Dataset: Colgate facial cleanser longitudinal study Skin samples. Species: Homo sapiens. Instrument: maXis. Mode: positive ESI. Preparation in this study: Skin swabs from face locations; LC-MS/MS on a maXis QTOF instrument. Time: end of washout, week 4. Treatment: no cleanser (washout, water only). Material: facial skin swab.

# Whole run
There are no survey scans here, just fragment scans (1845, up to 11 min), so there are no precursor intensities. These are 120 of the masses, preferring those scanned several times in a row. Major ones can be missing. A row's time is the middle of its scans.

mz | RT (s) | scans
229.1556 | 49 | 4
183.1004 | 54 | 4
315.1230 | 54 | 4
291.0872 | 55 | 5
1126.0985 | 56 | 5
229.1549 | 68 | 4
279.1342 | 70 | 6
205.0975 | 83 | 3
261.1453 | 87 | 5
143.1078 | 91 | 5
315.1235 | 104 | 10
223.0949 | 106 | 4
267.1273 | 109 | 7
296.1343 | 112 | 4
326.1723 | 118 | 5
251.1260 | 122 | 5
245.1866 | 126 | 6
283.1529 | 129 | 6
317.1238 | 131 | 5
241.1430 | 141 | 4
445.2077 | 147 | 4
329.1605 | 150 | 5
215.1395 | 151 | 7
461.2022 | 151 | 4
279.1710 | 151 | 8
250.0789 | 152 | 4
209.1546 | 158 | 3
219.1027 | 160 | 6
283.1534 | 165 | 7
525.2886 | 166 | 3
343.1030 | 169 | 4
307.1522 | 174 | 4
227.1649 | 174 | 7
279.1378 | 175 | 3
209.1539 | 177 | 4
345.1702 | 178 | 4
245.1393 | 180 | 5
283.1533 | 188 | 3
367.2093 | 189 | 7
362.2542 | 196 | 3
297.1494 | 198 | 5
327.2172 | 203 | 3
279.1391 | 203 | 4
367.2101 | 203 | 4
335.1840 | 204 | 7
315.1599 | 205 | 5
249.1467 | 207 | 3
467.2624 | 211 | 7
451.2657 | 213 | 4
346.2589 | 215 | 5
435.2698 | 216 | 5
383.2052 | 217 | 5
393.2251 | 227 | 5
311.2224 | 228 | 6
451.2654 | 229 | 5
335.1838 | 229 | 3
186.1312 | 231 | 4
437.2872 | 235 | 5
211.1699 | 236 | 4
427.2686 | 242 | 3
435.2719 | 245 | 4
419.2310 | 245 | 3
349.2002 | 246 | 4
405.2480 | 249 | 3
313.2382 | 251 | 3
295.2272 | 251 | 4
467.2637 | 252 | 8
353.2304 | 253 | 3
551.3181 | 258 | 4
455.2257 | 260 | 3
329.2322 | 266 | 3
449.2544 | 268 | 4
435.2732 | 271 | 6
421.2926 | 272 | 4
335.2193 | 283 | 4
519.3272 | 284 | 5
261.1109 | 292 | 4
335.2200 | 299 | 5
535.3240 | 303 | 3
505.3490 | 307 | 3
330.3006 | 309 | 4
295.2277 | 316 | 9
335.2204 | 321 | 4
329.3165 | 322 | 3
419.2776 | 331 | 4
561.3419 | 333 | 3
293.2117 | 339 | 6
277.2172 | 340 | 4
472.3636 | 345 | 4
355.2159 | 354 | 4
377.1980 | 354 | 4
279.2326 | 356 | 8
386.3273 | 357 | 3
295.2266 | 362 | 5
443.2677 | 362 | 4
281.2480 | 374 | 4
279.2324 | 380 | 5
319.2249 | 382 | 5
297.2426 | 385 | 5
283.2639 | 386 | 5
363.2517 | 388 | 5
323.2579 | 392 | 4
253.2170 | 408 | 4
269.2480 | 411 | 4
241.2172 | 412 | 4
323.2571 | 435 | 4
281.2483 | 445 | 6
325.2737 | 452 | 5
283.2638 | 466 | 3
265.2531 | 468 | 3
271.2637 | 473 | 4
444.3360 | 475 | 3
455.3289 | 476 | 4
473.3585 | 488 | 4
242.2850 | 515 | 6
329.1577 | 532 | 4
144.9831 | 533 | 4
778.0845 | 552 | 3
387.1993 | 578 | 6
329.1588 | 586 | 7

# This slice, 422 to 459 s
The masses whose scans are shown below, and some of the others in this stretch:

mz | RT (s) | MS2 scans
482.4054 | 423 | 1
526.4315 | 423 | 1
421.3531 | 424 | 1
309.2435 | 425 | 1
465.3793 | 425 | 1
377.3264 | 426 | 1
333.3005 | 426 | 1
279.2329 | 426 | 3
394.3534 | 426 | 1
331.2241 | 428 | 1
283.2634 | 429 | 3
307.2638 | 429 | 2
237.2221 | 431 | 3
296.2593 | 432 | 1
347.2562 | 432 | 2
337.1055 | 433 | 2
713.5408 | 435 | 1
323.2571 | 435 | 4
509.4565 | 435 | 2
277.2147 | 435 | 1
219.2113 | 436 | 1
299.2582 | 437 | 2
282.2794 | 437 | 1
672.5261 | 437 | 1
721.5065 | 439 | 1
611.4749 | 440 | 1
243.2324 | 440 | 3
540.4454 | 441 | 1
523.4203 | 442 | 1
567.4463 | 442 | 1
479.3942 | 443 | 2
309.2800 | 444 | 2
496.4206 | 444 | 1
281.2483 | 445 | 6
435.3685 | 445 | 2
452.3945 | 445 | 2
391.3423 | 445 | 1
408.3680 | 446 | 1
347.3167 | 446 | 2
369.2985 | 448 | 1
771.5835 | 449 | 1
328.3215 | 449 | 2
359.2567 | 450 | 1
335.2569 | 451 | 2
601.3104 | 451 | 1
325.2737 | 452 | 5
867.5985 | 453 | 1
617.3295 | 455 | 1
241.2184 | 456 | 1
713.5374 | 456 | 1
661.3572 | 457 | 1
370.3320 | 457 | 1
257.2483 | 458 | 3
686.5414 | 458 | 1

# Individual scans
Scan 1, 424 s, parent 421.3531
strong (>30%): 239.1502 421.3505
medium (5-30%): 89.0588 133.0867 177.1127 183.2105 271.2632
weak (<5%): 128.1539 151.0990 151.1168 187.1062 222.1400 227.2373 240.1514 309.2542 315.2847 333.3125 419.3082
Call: Likely formula C23H48O6 ([M+H]+, ion C23H49O6+). Class: Organooxygen compounds.
Candidates for C23H48O6 [M+H]+, with the chance of each: 2-[2-[2-[2-(2-tridecoxyethoxy)ethoxy]ethoxy]ethoxy]ethanol, CCCCCCCCCCCCCOCCOCCOCCOCCOCCO (46%) | CC(C)CC(C)CC(C)CC(C)COCCOCCOCCOCCOCCO (4%) | CC(C)CC(C)CCCC(C)CCOCCOCCOCCOCCOCCO (3%) | something else (47%)
Annotated peaks: 183.2105 C13H27+ | 227.2373 C15H31O+ | 239.1502 C10H23O6+ | 271.2632 C17H35O2+ | 421.3505 C23H49O6+ (precursor)

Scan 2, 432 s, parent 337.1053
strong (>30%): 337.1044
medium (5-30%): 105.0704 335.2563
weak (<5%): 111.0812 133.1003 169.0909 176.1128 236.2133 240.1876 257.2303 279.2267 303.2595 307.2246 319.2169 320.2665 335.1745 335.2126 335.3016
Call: Tentative composition C18H18NaO5+. Another ion of the same compound would help confirm this.

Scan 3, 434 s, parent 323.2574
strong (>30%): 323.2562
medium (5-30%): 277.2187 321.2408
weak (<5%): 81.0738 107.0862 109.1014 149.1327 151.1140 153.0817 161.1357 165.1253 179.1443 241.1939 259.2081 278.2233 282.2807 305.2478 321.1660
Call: Ion formula C20H35O3+; adduct and structure open.

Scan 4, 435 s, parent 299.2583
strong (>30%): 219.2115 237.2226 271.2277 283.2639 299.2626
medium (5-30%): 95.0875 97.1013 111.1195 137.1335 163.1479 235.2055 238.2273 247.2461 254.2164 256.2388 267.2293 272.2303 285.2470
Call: Ion formula C18H35O3+; adduct and structure open.
Annotated peaks: 97.1013 C7H13+ | 137.1335 C10H17+ | 163.1479 C12H19+ | 219.2115 C16H27+ | 235.2055 C16H27O+ | 237.2226 C16H29O+ loss of C2H6O2 | 267.2293 C17H31O2+ loss of CH4O | 271.2277 C16H31O3+ loss of C2H4

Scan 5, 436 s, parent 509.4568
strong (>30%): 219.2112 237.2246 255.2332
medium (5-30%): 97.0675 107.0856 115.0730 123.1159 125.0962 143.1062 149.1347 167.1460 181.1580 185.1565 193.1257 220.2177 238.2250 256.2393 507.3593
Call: Tentative composition C32H61O4+. Another ion of the same compound would help confirm this.

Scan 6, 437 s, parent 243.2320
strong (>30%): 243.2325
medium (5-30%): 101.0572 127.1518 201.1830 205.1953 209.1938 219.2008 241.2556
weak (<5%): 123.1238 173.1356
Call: Tentative composition C15H31O2+.

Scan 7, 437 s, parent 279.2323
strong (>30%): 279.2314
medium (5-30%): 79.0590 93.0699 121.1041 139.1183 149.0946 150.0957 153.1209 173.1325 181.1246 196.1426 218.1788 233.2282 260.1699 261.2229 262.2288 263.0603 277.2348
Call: Tentative composition C18H31O2+.

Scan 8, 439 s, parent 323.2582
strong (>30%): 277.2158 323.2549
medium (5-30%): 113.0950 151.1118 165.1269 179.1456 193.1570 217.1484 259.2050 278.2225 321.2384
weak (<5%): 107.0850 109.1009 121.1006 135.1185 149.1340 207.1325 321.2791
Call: Tentatively the lipid FA 18:3;O ethyl ester (C20H34O3, [M+H]+).
Annotated peaks: 113.0950 C7H13O+ | 151.1118 C10H15O+ | 165.1269 C11H17O+ | 193.1570 C13H21O+ | 259.2050 C18H27O+ | 277.2158 C18H29O2+ loss of C2H6O | 323.2549 C20H35O3+ (precursor)

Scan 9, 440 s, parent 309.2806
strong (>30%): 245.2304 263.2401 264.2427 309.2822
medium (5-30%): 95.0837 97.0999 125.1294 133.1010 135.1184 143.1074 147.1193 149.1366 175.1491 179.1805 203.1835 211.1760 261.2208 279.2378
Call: Tentative composition C20H37O2+. Much of the strong signal is not assigned to this ion.

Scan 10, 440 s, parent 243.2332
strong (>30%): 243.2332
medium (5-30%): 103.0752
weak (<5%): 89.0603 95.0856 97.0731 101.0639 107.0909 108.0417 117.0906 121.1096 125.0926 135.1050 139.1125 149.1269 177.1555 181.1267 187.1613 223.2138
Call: Ion formula C15H31O2+; adduct and structure open. This scan alone may not settle the call.

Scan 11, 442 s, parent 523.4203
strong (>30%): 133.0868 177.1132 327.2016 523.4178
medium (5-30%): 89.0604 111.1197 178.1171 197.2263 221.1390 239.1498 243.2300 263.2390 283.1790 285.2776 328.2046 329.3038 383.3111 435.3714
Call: Likely formula C28H58O8 ([M+H]+, ion C28H59O8+). Class: Organooxygen compounds.
Candidates for C28H58O8 [M+H]+, with the chance of each: CCCCCCCCCCCCCCOCCOCCOCCOCCOCCOCCOCCO (45%) | something else (55%)
Annotated peaks: 197.2263 C14H29+ | 239.1498 C10H23O6+ | 243.2300 C15H31O2+ | 285.2776 C18H37O2+ | 327.2016 C14H31O8+ | 329.3038 C20H41O3+ | 523.4178 C28H59O8+ (precursor)

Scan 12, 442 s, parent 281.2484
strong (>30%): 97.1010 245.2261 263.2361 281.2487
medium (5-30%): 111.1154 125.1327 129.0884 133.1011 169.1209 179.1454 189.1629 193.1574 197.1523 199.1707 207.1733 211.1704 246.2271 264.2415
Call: Ion formula C18H33O2+; adduct and structure open.
Annotated peaks: 97.1010 C7H13+ | 111.1154 C8H15+ | 125.1327 C9H17+ | 133.1011 C10H13+ | 169.1209 C10H17O2+ | 193.1574 C13H21O+ loss of C5H12O | 197.1523 C12H21O2+ loss of C6H12 | 207.1733 C14H23O+ loss of C4H10O | 211.1704 C13H23O2+ loss of C5H10 | 245.2261 C18H29+ loss of 2 H2O | 263.2361 C18H31O+ loss of H2O | 281.2487 C18H33O2+ (precursor)

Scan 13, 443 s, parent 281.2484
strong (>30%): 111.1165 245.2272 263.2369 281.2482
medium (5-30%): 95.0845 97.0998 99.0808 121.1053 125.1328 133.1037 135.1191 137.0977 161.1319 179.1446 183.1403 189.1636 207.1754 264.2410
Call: Likely formula C18H32O2 ([M+H]+, ion C18H33O2+).
Annotated peaks: 95.0845 C7H11+ | 97.0998 C7H13+ | 99.0808 C6H11O+ | 111.1165 C8H15+ | 125.1328 C9H17+ | 207.1754 C14H23O+ loss of C4H10O | 245.2272 C18H29+ loss of 2 H2O | 263.2369 C18H31O+ loss of H2O | 281.2482 C18H33O2+ (precursor)

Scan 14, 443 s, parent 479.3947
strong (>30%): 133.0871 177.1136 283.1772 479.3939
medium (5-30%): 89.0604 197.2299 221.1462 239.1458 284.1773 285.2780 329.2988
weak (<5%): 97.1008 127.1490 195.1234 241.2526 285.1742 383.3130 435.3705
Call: Tentative composition C26H55O7+. This scan alone may not settle the call.

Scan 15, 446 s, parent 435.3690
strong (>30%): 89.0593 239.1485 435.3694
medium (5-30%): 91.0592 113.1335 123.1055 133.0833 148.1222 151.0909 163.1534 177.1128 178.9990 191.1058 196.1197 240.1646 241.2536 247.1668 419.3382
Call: Likely formula C24H50O6 ([M+H]+, ion C24H51O6+). This scan alone may not settle the call.
Candidates for C24H50O6 [M+H]+, with the chance of each: CCCCCCCCCCCCCCOCCOCCOCCOCCOCCO (26%) | CCCCCCCCOCCOCCOCCOCCOCCOCCCCCC (16%) | CCCCCCCOCCOCCOCCOCCOCCOCCCCCCC (7%) | CCCCCCCCCCOCCOCCOCCOCCOCCOCCCC (3%) | something else (48%)
Annotated peaks: 113.1335 C8H17+ | 239.1485 C10H23O6+ | 241.2536 C16H33O+ | 419.3382 C23H47O6+ loss of CH4 | 435.3694 C24H51O6+ (precursor)

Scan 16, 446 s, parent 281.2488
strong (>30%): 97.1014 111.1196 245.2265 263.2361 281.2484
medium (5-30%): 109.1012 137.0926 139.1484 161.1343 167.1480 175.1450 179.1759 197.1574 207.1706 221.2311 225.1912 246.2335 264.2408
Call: Ion formula C18H33O2+; adduct and structure open. Much of the strong signal is not assigned to this ion.

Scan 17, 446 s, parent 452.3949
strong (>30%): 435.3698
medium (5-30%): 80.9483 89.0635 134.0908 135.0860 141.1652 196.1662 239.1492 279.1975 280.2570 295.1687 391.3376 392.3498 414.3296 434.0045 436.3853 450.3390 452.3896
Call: Comes out with scan 15, and together they fit one molecule, C24H50O6, as [M+H]+ there and [M+NH4]+ here. So this ion is probably C24H54NO6+.
Annotated peaks: 239.1492 C10H23O6+ | 435.3698 C24H51O6+ loss of NH3 | 452.3896 C24H54NO6+ (precursor)

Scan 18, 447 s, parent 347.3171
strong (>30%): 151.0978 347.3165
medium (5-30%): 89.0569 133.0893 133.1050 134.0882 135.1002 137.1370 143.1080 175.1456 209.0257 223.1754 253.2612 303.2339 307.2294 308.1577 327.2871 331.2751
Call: Ion formula C20H43O4+; adduct and structure open. This scan alone may not settle the call.

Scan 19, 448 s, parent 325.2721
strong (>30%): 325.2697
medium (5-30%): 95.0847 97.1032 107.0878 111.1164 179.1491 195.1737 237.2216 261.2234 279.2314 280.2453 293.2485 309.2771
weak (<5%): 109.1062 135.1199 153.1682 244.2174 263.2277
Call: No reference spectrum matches. No confident formula. Losses from the precursor: C2H6O to 279.2314. Small ions: 111.1164 C8H15+.

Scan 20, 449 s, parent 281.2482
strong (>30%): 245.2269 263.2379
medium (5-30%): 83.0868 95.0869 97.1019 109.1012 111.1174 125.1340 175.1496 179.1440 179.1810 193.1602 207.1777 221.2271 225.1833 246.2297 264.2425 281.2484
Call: Ion formula C18H33O2+; adduct and structure open.
Annotated peaks: 97.1019 C7H13+ | 109.1012 C8H13+ | 111.1174 C8H15+ | 179.1440 C12H19O+ | 221.2271 C16H29+ loss of C2H4O2 | 225.1833 C14H25O2+ loss of C4H8 | 245.2269 C18H29+ loss of 2 H2O | 263.2379 C18H31O+ loss of H2O | 281.2484 C18H33O2+ (precursor)

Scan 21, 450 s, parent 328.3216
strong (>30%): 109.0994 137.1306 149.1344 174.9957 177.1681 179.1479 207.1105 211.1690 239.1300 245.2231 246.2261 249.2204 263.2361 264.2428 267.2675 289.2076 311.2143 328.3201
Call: Tentative composition C20H42NO2+. Much of the strong signal is not assigned to this ion.

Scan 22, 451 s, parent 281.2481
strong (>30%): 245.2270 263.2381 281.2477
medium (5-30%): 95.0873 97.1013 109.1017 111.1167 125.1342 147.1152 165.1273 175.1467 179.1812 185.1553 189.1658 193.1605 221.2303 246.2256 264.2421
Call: Likely formula C18H32O2 ([M+H]+, ion C18H33O2+).
Annotated peaks: 97.1013 C7H13+ | 109.1017 C8H13+ | 111.1167 C8H15+ | 165.1273 C11H17O+ | 245.2270 C18H29+ loss of 2 H2O | 263.2381 C18H31O+ loss of H2O | 281.2477 C18H33O2+ (precursor)

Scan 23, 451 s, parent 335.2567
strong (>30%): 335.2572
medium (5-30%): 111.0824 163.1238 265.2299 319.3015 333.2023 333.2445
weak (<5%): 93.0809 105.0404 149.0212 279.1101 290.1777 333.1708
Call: Tentative composition C21H35O3+. This scan alone may not settle the call.

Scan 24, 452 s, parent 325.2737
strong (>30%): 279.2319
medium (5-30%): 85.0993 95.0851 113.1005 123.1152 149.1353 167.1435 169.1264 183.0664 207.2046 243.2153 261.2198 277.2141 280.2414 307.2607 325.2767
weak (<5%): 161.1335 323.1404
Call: Likely formula C20H36O3 ([M+H]+, ion C20H37O3+).
Annotated peaks: 95.0851 C7H11+ | 161.1335 C12H17+ | 167.1435 C11H19O+ | 261.2198 C18H29O+ | 277.2141 C18H29O2+ | 279.2319 C18H31O2+ loss of C2H6O | 307.2607 C20H35O2+ loss of H2O | 325.2767 C20H37O3+ (precursor)

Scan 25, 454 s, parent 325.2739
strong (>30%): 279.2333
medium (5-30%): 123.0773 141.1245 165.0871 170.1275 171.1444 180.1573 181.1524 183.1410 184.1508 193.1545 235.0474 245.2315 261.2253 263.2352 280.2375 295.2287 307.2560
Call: Tentative composition C20H37O3+.
Annotated peaks: 263.2352 C18H31O+ loss of C2H6O2 | 279.2333 C18H31O2+ loss of C2H6O | 295.2287 C18H31O3+ loss of C2H6

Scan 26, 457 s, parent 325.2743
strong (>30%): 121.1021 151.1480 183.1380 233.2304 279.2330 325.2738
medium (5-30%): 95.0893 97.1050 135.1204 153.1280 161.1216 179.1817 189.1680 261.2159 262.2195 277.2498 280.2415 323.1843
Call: Ion formula C20H37O3+; adduct and structure open. This scan alone may not settle the call. Much of the strong signal is not assigned to this ion.

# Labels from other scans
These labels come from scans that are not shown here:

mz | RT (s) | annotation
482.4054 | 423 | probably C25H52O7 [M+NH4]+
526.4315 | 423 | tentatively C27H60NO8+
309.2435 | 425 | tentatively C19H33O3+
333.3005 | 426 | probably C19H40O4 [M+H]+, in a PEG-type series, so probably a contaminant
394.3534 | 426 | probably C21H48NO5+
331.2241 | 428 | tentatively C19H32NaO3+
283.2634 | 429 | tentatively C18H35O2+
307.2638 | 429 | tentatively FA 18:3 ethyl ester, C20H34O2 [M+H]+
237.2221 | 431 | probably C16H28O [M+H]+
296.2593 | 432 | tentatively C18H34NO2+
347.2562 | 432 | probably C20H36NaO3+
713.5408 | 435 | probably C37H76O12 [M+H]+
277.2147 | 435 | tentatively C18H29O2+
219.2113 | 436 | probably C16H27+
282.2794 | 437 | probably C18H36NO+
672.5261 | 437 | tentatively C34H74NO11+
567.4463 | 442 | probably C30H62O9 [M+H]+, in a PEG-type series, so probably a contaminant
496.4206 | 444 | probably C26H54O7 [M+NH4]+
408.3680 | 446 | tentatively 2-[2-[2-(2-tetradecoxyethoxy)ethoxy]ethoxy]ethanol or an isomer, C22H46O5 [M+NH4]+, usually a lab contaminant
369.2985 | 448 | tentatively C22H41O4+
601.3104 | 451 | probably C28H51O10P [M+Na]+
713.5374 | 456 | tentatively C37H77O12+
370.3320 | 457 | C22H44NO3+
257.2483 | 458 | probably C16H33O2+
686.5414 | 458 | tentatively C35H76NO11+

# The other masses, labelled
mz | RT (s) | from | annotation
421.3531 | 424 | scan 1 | probably C23H48O6 [M+H]+, in a PEG-type series, so probably a contaminant
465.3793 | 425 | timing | probably [M+H]+ of the molecule that gives 482.4054 (C25H52O7)
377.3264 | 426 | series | likely a PEG-type polymer or detergent, in a series 44.026 Da apart in neutral mass
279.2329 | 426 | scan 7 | tentatively C18H31O2+
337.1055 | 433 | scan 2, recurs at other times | tentatively C18H18NaO5+ (perhaps background, or a peak's tail)
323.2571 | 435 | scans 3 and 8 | tentatively FA 18:3;O ethyl ester, C20H34O3 [M+H]+
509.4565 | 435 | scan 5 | tentatively C32H61O4+
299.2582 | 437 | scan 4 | C18H35O3+
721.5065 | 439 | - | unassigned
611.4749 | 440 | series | likely a PEG-type polymer or detergent, in a series 44.026 Da apart in neutral mass
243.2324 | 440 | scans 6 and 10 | tentatively C15H31O2+
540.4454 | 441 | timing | probably [M+NH4]+ of the molecule that gives 523.4203 (C28H58O8), in a PEG-type series, so probably a contaminant
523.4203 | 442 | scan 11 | probably C28H58O8 [M+H]+, in a PEG-type series, so probably a contaminant
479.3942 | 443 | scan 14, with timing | probably [M+H]+ of the molecule that gives 496.4206 (C26H54O7)
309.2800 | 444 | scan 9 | tentatively C20H37O2+ (the spectrum may be mixed)
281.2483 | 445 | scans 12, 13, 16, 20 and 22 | probably C18H32O2 [M+H]+
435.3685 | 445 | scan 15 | probably C24H50O6 [M+H]+, in a PEG-type series, so probably a contaminant
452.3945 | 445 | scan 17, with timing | probably [M+NH4]+ of the molecule that gives 435.3685 (C24H50O6), in a PEG-type series, so probably a contaminant
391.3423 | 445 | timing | probably [M+H]+ of the molecule that gives 408.3680 (C22H46O5), usually a lab contaminant
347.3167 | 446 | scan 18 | probably C20H43O4+, in a PEG-type series, so probably a contaminant
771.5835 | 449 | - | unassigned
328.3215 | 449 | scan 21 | tentatively C20H42NO2+ (the spectrum may be mixed)
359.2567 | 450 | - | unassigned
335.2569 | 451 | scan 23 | tentatively C21H35O3+
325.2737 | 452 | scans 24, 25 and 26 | probably C20H36O3 [M+H]+
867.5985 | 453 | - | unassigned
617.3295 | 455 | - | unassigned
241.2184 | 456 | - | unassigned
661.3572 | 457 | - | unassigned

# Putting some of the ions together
- At 423 s, 2 masses probably come from one molecule, C25H52O7: 482.4054 [M+NH4]+ and 465.3793 [M+H]+.
- At 442 s, 2 masses probably come from one molecule, C28H58O8, in a PEG-type series, so probably a contaminant: 523.4203 [M+H]+ and 540.4454 [M+NH4]+.
- At 444 s, 2 masses probably come from one molecule, C26H54O7: 496.4206 [M+NH4]+ and 479.3942 [M+H]+.
- At 445 s, 2 masses probably come from one molecule, C24H50O6, in a PEG-type series, so probably a contaminant: 435.3685 [M+H]+ and 452.3945 [M+NH4]+.
- At 446 s, 2 masses probably come from one molecule, tentatively 2-[2-[2-(2-tetradecoxyethoxy)ethoxy]ethoxy]ethanol or an isomer (C22H46O5), usually a lab contaminant: 408.3680 [M+NH4]+ and 391.3423 [M+H]+.